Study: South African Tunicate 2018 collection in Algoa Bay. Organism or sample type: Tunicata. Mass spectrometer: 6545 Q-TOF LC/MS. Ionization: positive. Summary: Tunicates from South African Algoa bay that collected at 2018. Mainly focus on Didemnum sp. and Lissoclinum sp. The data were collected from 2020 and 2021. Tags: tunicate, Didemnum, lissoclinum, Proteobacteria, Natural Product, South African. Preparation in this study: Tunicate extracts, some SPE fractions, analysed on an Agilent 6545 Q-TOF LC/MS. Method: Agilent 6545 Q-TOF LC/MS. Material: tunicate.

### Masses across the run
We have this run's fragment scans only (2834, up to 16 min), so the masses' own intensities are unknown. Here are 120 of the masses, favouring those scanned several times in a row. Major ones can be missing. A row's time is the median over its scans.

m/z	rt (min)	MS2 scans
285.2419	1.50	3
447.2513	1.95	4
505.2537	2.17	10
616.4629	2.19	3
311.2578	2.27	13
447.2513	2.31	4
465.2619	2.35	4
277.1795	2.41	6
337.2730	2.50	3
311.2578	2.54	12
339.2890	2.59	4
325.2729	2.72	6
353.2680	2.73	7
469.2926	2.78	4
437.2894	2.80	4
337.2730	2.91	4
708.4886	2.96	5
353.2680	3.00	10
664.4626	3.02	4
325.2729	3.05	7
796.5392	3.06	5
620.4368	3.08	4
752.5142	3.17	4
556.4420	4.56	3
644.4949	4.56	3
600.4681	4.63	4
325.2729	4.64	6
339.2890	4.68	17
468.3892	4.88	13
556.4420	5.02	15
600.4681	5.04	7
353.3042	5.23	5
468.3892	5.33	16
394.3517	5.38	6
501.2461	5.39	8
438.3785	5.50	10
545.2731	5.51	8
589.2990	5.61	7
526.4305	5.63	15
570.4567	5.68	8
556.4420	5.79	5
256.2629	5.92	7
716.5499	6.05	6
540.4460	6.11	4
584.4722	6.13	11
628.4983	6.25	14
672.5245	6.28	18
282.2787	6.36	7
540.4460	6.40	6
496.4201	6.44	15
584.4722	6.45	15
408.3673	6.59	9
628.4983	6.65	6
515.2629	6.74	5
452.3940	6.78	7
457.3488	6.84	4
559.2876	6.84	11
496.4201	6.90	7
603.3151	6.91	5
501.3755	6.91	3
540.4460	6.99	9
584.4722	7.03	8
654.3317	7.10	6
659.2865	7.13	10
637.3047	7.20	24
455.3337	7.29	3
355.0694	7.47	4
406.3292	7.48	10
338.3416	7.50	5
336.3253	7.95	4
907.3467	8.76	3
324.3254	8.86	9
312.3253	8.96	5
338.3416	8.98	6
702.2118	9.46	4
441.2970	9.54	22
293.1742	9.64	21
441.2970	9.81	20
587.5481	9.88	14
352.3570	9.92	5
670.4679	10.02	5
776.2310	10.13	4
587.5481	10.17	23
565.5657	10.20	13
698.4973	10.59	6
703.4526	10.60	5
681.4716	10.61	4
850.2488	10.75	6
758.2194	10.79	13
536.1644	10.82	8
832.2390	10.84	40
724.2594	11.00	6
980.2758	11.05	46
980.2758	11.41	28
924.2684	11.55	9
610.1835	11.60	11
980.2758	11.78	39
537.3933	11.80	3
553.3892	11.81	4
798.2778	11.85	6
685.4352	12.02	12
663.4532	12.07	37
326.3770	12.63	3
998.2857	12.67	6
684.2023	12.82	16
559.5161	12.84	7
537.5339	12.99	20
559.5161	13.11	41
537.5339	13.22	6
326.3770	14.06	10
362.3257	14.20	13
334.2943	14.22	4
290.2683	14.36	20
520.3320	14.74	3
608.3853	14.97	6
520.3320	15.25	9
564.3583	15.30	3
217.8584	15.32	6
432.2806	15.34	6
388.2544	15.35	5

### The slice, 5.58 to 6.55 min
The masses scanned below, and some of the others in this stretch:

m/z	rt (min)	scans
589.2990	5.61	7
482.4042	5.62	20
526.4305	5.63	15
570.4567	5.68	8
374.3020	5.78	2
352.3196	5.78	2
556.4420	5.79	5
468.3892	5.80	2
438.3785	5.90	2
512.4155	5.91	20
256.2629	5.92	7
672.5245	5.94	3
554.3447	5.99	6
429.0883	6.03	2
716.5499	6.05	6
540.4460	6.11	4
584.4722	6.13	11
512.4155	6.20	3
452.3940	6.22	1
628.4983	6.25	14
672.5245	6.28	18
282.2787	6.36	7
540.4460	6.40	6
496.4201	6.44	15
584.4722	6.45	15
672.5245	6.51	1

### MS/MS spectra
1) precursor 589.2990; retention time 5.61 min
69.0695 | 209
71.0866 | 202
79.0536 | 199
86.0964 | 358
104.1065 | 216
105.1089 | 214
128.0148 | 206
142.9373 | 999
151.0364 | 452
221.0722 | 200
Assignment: Low-mass fragments fit 104.1065 C5H14NO+, 86.0964 C5H12N+, 79.0536 C6H7+, 69.0695 C5H9+. Often a marker: 104.1065 (choline), 86.0964 (leucine or isoleucine immonium); isomers are possible. Formula: undetermined. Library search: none.

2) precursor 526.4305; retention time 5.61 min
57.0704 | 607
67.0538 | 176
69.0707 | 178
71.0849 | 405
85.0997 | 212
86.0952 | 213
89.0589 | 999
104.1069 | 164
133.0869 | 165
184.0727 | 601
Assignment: Low-mass fragments fit 104.1069 C5H14NO+, 89.0589 C4H9O2+, 71.0849 C5H11+, 69.0707 C5H9+, 67.0538 C5H7+, 57.0704 C4H9+. Often a marker: 104.1069 (choline), 89.0589 (polyethylene glycol unit); isomers are possible. Formula: undetermined. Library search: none.

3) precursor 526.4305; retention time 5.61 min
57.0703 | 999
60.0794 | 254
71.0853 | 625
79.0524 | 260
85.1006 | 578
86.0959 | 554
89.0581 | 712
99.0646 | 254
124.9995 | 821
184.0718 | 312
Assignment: Low-mass fragments fit 86.0959 C5H12N+, 85.1006 C6H13+, 71.0853 C5H11+, 57.0703 C4H9+. Formula: undetermined. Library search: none.

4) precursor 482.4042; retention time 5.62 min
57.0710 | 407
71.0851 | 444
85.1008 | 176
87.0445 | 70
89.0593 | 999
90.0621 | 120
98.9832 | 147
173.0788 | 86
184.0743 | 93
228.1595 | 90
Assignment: Likely formula C25H52O7 ([M+NH4]+, ion C25H56NO7+). Likely class: Organooxygen compounds. A better scan would help confirm this.
Ranked candidates for C25H52O7 [M+NH4]+: CCCCCCCCCCCCCOCCOCCOCCOCCOCCOCCO 43%; something else 57%
Fragment ions: 228.1595 C12H22NO3+; 87.0445 C4H7O2+; 85.1008 C6H13+; 71.0851 C5H11+

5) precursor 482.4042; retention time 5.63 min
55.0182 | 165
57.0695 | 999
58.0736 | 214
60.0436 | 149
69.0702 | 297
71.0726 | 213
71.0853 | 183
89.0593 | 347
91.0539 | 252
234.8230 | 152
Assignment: The ion is C25H56NO7+. Likely class: Organooxygen compounds. A better scan would help confirm this.
Fragment ions: 91.0539 C7H7+; 71.0853 C5H11+; 69.0702 C5H9+; 57.0695 C4H9+; 55.0182 C3H3O+

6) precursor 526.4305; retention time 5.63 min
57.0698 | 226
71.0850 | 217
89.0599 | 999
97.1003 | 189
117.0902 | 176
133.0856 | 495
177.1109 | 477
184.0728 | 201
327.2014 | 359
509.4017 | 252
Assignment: Likely formula C27H56O8 ([M+NH4]+, ion C27H60NO8+). Likely class: Organooxygen compounds.
Ranked candidates for C27H56O8 [M+NH4]+: CCCCCCCCCCCCCOCCOCCOCCOCCOCCOCCOCCO 32%; something else 68%
Fragment ions: 509.4017 C27H57O8+ loss of NH3; 327.2014 C14H31O8+ loss of C13H29N; 117.0902 C6H13O2+; 97.1003 C7H13+; 71.0850 C5H11+; 57.0698 C4H9+

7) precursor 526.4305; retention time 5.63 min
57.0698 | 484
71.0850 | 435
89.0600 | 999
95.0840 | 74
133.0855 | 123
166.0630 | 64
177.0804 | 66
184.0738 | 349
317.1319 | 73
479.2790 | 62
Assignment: Low-mass fragments fit 89.0600 C4H9O2+, 71.0850 C5H11+, 57.0698 C4H9+. Often a marker: 89.0600 (polyethylene glycol unit); isomers are possible. Formula: undetermined. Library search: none.

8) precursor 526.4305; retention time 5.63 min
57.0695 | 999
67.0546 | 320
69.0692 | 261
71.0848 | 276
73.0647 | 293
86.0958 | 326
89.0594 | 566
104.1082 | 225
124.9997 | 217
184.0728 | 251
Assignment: Tentative composition C27H60NO8+. A better scan would help confirm this.
Fragment ions: 73.0647 C4H9O+; 71.0848 C5H11+; 69.0692 C5H9+; 67.0546 C5H7+; 57.0695 C4H9+

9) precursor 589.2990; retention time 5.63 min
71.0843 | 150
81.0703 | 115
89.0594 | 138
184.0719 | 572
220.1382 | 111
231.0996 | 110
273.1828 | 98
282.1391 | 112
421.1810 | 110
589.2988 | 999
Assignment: Low-mass fragments fit 89.0594 C4H9O2+, 81.0703 C6H9+. Often a marker: 89.0594 (polyethylene glycol unit); isomers are possible. Formula: undetermined. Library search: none.

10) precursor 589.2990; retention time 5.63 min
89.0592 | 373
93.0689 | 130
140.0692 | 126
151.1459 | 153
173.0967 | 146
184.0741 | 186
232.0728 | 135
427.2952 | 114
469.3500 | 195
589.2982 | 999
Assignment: Low-mass fragments fit 89.0592 C4H9O2+. Often a marker: 89.0592 (polyethylene glycol unit); isomers are possible. Formula: undetermined. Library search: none.

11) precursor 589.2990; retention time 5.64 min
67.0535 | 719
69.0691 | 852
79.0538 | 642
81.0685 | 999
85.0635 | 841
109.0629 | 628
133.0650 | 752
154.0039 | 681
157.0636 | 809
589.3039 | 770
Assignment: Low-mass fragments fit 79.0538 C6H7+, 69.0691 C5H9+, 67.0535 C5H7+. Formula: undetermined. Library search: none.

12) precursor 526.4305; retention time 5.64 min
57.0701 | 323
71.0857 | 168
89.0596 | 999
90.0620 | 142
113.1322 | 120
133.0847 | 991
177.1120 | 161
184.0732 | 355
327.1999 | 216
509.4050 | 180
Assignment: Precursor loses NH3 to 509.4050. Low-mass fragments fit 113.1322 C8H17+, 89.0596 C4H9O2+, 71.0857 C5H11+, 57.0701 C4H9+. Often a marker: 89.0596 (polyethylene glycol unit); isomers are possible. Formula: undetermined. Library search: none.

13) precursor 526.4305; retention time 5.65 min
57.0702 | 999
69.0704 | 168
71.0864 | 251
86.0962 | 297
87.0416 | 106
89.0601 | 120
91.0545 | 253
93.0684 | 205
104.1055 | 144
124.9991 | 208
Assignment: Tentative composition C27H60NO8+.
Fragment ions: 91.0545 C7H7+; 71.0864 C5H11+; 69.0704 C5H9+; 57.0702 C4H9+

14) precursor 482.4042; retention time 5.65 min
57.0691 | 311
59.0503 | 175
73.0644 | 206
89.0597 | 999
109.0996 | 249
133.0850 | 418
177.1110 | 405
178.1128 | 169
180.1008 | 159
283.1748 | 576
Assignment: The ion is C25H56NO7+. A better scan would help confirm this.

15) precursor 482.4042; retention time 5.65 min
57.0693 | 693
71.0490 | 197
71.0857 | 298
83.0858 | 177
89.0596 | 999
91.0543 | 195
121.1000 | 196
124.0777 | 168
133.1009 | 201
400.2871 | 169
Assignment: Likely formula C25H52O7 ([M+NH4]+, ion C25H56NO7+). Likely class: Organooxygen compounds. A better scan would help confirm this.
Ranked candidates for C25H52O7 [M+NH4]+: CCCCCCCCCCCCCOCCOCCOCCOCCOCCOCCO 43%; something else 57%
Fragment ions: 133.1009 C10H13+; 91.0543 C7H7+; 83.0858 C6H11+; 71.0857 C5H11+; 71.0490 C4H7O+; 57.0693 C4H9+

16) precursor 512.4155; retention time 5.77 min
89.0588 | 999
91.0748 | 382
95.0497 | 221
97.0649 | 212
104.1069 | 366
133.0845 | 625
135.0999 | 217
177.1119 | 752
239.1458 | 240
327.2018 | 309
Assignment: The ion is C26H58NO8+. Likely class: Organooxygen compounds.
Fragment ions: 327.2018 C14H31O8+ loss of C12H27N; 177.1119 C8H17O4+; 97.0649 C6H9O+; 95.0497 C6H7O+; 91.0748 C4H11O2+; 89.0588 C4H9O2+

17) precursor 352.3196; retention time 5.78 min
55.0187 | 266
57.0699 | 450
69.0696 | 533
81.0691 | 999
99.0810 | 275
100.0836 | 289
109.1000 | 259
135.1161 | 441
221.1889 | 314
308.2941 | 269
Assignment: Tentative composition C22H42NO2+.
Fragment ions: 308.2941 C20H38NO+ loss of C2H4O; 221.1889 C15H25O+ loss of C7H17NO; 135.1161 C10H15+; 99.0810 C6H11O+; 81.0691 C6H9+; 69.0696 C5H9+; 57.0699 C4H9+; 55.0187 C3H3O+

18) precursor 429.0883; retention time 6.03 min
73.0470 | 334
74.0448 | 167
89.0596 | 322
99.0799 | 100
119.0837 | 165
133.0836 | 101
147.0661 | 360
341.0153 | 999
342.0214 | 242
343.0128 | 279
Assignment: Reads as siloxane background ion.

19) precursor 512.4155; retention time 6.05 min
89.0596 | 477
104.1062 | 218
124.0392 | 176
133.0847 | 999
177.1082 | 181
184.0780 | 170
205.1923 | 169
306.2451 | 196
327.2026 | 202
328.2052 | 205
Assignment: Tentative composition C26H58NO8+.

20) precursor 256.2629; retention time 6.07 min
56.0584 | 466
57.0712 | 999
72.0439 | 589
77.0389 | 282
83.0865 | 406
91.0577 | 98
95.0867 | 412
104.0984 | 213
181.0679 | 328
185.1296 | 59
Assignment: The ion is C16H34NO+. A better scan would help confirm this.

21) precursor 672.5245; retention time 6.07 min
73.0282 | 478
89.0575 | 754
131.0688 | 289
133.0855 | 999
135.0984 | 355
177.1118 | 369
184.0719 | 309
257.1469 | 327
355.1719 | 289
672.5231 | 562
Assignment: Low-mass fragments fit 73.0282 C3H5O2+. Formula: undetermined. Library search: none.

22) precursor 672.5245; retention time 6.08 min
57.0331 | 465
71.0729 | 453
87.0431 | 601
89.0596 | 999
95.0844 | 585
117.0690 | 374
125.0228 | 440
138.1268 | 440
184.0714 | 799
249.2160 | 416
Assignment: Low-mass fragments fit 138.1268 C9H16N+, 117.0690 C9H9+, 89.0596 C4H9O2+, 57.0331 C3H5O+. Often a marker: 89.0596 (polyethylene glycol unit); isomers are possible. Formula: undetermined. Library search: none.

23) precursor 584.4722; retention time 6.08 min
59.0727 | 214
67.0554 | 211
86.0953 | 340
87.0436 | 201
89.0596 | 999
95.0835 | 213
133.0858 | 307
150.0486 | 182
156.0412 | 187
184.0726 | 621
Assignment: Low-mass fragments fit 89.0596 C4H9O2+, 87.0436 C4H7O2+. Often a marker: 89.0596 (polyethylene glycol unit); isomers are possible. Formula: undetermined. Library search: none.

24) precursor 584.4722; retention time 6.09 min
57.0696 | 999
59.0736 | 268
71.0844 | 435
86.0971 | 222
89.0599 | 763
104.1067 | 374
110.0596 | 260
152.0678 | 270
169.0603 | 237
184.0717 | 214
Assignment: Tentative composition C30H66NO9+. A better scan would help confirm this.
Fragment ions: 89.0599 C4H9O2+; 57.0696 C4H9+

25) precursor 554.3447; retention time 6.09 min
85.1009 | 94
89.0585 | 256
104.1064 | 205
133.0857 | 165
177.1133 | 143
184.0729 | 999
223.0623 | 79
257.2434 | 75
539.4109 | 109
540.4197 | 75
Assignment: Tentative composition C26H53NO9P+.
Fragment ions: 184.0729 C5H15NO4P+; 133.0857 C6H13O3+; 104.1064 C5H14NO+; 85.1009 C6H13+

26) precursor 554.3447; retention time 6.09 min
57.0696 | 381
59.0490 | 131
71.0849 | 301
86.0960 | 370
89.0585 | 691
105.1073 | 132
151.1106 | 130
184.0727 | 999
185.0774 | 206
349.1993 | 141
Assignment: A weak lead: PC 18:0;O, C26H52NO9P, [M+H]+. A better scan would help confirm this.
Fragment ions: 184.0727 C5H15NO4P+; 86.0960 C5H12N+; 71.0849 C5H11+; 59.0490 C3H7O+; 57.0696 C4H9+

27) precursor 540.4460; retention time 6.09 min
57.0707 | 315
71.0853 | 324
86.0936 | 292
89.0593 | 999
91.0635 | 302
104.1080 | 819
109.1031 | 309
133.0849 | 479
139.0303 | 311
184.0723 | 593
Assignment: Low-mass fragments fit 89.0593 C4H9O2+, 71.0853 C5H11+, 57.0707 C4H9+. Often a marker: 89.0593 (polyethylene glycol unit); isomers are possible. Formula: undetermined. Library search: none.

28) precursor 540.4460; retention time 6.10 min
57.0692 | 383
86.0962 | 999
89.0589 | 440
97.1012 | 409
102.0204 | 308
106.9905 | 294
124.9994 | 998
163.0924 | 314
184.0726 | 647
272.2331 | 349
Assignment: Low-mass fragments fit 97.1012 C7H13+, 89.0589 C4H9O2+, 86.0962 C5H12N+, 57.0692 C4H9+. Often a marker: 89.0589 (polyethylene glycol unit); isomers are possible. Formula: undetermined. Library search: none.

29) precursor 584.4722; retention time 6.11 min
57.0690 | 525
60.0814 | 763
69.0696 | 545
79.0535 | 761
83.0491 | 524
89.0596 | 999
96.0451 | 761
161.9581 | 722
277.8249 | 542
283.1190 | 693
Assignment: Tentative composition C30H66NO9+. A better scan would help confirm this.
Fragment ions: 89.0596 C4H9O2+; 83.0491 C5H7O+; 79.0535 C6H7+; 69.0696 C5H9+; 57.0690 C4H9+

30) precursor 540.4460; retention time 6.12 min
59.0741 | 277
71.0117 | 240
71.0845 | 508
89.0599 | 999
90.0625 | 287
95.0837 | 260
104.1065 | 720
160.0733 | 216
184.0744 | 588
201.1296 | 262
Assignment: Low-mass fragments fit 104.1065 C5H14NO+, 89.0599 C4H9O2+. Often a marker: 104.1065 (choline), 89.0599 (polyethylene glycol unit); isomers are possible. Formula: undetermined. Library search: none.

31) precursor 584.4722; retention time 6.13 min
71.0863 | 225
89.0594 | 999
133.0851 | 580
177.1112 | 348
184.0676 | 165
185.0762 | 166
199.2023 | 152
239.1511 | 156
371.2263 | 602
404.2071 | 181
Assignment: Likely formula C30H62O9 ([M+NH4]+, ion C30H66NO9+).
Ranked candidates for C30H62O9 [M+NH4]+: CCCCCCCCCCCCCCOCCOCCOCCOCCOCCOCCOCCOCCO 38%; CCCCCCCOCCOCCOCCOCCOCCOCCOCCOCCOCCCCCCC 3%; something else 59%
Fragment ions: 371.2263 C16H35O9+; 239.1511 C13H21NO3+•; 177.1112 C8H17O4+; 133.0851 C6H13O3+; 89.0594 C4H9O2+; 71.0863 C5H11+

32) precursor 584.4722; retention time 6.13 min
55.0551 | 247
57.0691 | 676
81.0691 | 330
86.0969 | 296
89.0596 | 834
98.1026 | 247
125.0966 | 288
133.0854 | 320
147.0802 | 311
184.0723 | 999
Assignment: Low-mass fragments fit 125.0966 C8H13O+, 89.0596 C4H9O2+, 86.0969 C5H12N+, 81.0691 C6H9+, 57.0691 C4H9+, 55.0551 C4H7+. Often a marker: 89.0596 (polyethylene glycol unit); isomers are possible. Formula: undetermined. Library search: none.

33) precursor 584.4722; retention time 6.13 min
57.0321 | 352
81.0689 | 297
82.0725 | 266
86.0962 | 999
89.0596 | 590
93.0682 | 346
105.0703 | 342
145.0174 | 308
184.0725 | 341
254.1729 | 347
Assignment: Low-mass fragments fit 105.0703 C8H9+, 89.0596 C4H9O2+, 86.0962 C5H12N+. Often a marker: 89.0596 (polyethylene glycol unit); isomers are possible. Formula: undetermined. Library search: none.

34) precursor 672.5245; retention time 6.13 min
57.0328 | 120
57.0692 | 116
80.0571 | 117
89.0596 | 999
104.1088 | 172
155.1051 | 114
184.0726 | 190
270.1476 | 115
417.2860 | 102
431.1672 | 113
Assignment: Tentative composition C34H74NO11+.
Ranked candidates for C34H70O11 [M+NH4]+: CCCCCCCCCCCCCCOCCOCCOCCOCCOCCOCCOCCOCCOCCOCCO 13%; CCCCCCCCOCCOCCOCCOCCOCCOCCOCCOCCOCCOCCOCCCCCC 5%; something else 82%
Fragment ions: 270.1476 C17H20NO2+; 89.0596 C4H9O2+; 57.0692 C4H9+; 57.0328 C3H5O+

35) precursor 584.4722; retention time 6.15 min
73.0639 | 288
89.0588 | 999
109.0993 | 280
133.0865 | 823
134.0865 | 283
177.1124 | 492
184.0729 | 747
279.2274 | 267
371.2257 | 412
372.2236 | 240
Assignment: Low-mass fragments fit 133.0865 C6H13O3+, 89.0588 C4H9O2+. Often a marker: 133.0865 (polyethylene glycol unit), 89.0588 (polyethylene glycol unit); isomers are possible. Formula: undetermined. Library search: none.

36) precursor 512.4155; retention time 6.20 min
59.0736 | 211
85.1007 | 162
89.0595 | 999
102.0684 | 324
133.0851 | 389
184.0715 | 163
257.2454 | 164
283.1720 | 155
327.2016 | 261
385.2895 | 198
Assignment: The ion is C26H58NO8+.
Fragment ions: 327.2016 C14H31O8+ loss of C12H27N; 133.0851 C6H13O3+; 89.0595 C4H9O2+; 85.1007 C6H13+

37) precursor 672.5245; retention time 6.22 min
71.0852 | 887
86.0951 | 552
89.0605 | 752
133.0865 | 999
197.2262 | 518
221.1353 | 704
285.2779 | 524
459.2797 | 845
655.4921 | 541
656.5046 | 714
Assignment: Low-mass fragments fit 133.0865 C6H13O3+, 89.0605 C4H9O2+, 71.0852 C5H11+. Often a marker: 133.0865 (polyethylene glycol unit), 89.0605 (polyethylene glycol unit); isomers are possible. Formula: undetermined. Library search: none.

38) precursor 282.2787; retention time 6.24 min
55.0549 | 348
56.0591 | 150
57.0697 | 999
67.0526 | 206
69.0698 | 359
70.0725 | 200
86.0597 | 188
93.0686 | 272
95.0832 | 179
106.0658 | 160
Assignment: The ion is C18H36NO+.
Fragment ions: 86.0597 C4H8NO+ loss of C14H28; 69.0698 C5H9+; 57.0697 C4H9+; 55.0549 C4H7+

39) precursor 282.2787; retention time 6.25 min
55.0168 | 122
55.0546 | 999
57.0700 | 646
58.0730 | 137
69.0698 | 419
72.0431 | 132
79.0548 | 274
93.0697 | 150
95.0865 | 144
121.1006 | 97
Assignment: The ion is C18H36NO+.
Fragment ions: 121.1006 C9H13+; 93.0697 C7H9+; 79.0548 C6H7+; 69.0698 C5H9+; 57.0700 C4H9+; 55.0546 C4H7+; 55.0168 C3H3O+

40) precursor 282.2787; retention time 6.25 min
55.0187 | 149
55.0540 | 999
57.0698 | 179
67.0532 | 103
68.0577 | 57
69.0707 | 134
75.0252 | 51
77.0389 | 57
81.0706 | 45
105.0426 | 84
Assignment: The ion is C18H36NO+. Likely class: Fatty Acyls.
Fragment ions: 81.0706 C6H9+; 77.0389 C6H5+; 69.0707 C5H9+; 57.0698 C4H9+; 55.0540 C4H7+; 55.0187 C3H3O+

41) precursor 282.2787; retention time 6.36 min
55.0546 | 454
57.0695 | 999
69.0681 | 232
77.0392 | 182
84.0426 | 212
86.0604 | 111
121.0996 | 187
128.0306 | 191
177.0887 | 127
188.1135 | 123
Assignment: The ion is C18H36NO+.
Fragment ions: 86.0604 C4H8NO+ loss of C14H28; 77.0392 C6H5+; 57.0695 C4H9+; 55.0546 C4H7+

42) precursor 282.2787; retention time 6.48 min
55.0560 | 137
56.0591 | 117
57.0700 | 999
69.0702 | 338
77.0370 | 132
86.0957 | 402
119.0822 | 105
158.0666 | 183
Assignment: The ion is C18H36NO+.
Fragment ions: 86.0957 C5H12N+ loss of C13H24O; 69.0702 C5H9+; 57.0700 C4H9+

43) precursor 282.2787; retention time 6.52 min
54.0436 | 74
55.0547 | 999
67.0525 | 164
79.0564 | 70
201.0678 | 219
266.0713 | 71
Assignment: The ion is C18H36NO+.
Fragment ions: 55.0547 C4H7+

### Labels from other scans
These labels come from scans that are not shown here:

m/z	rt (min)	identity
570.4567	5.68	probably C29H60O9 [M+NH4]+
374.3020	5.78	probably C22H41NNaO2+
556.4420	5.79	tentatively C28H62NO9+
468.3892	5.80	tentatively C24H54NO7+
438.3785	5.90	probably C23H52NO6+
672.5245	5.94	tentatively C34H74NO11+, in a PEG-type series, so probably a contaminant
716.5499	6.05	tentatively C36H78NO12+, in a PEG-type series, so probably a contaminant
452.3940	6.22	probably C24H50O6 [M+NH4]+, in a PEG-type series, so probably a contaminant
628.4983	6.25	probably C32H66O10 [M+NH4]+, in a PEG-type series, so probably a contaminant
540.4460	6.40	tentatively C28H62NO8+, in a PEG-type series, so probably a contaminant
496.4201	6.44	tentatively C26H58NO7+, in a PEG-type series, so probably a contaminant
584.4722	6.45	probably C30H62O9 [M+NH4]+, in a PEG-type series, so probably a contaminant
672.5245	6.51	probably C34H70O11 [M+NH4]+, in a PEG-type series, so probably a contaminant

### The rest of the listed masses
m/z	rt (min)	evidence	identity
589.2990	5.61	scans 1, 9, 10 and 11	no label
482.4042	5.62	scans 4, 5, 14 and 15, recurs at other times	probably C25H52O7 [M+NH4]+ (perhaps background, or a peak's tail)
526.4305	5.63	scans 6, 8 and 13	probably C27H56O8 [M+NH4]+
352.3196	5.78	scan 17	tentatively C22H42NO2+
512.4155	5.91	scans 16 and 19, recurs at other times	C26H58NO8+ (perhaps background, or a peak's tail)
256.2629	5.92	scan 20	probably C16H34NO+
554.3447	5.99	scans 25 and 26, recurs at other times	tentatively PC 18:0;O, C26H52NO9P [M+H]+ (perhaps background, or a peak's tail)
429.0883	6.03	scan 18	probably a siloxane background ion
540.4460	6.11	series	likely a PEG-type polymer or detergent, in a series with steps of C2H4O
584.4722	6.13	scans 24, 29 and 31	probably C30H62O9 [M+NH4]+, in a PEG-type series, so probably a contaminant
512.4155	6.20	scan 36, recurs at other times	C26H58NO8+ (perhaps background, or a peak's tail)
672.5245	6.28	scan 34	tentatively C34H74NO11+, in a PEG-type series, so probably a contaminant
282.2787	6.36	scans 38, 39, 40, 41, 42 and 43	C18H36NO+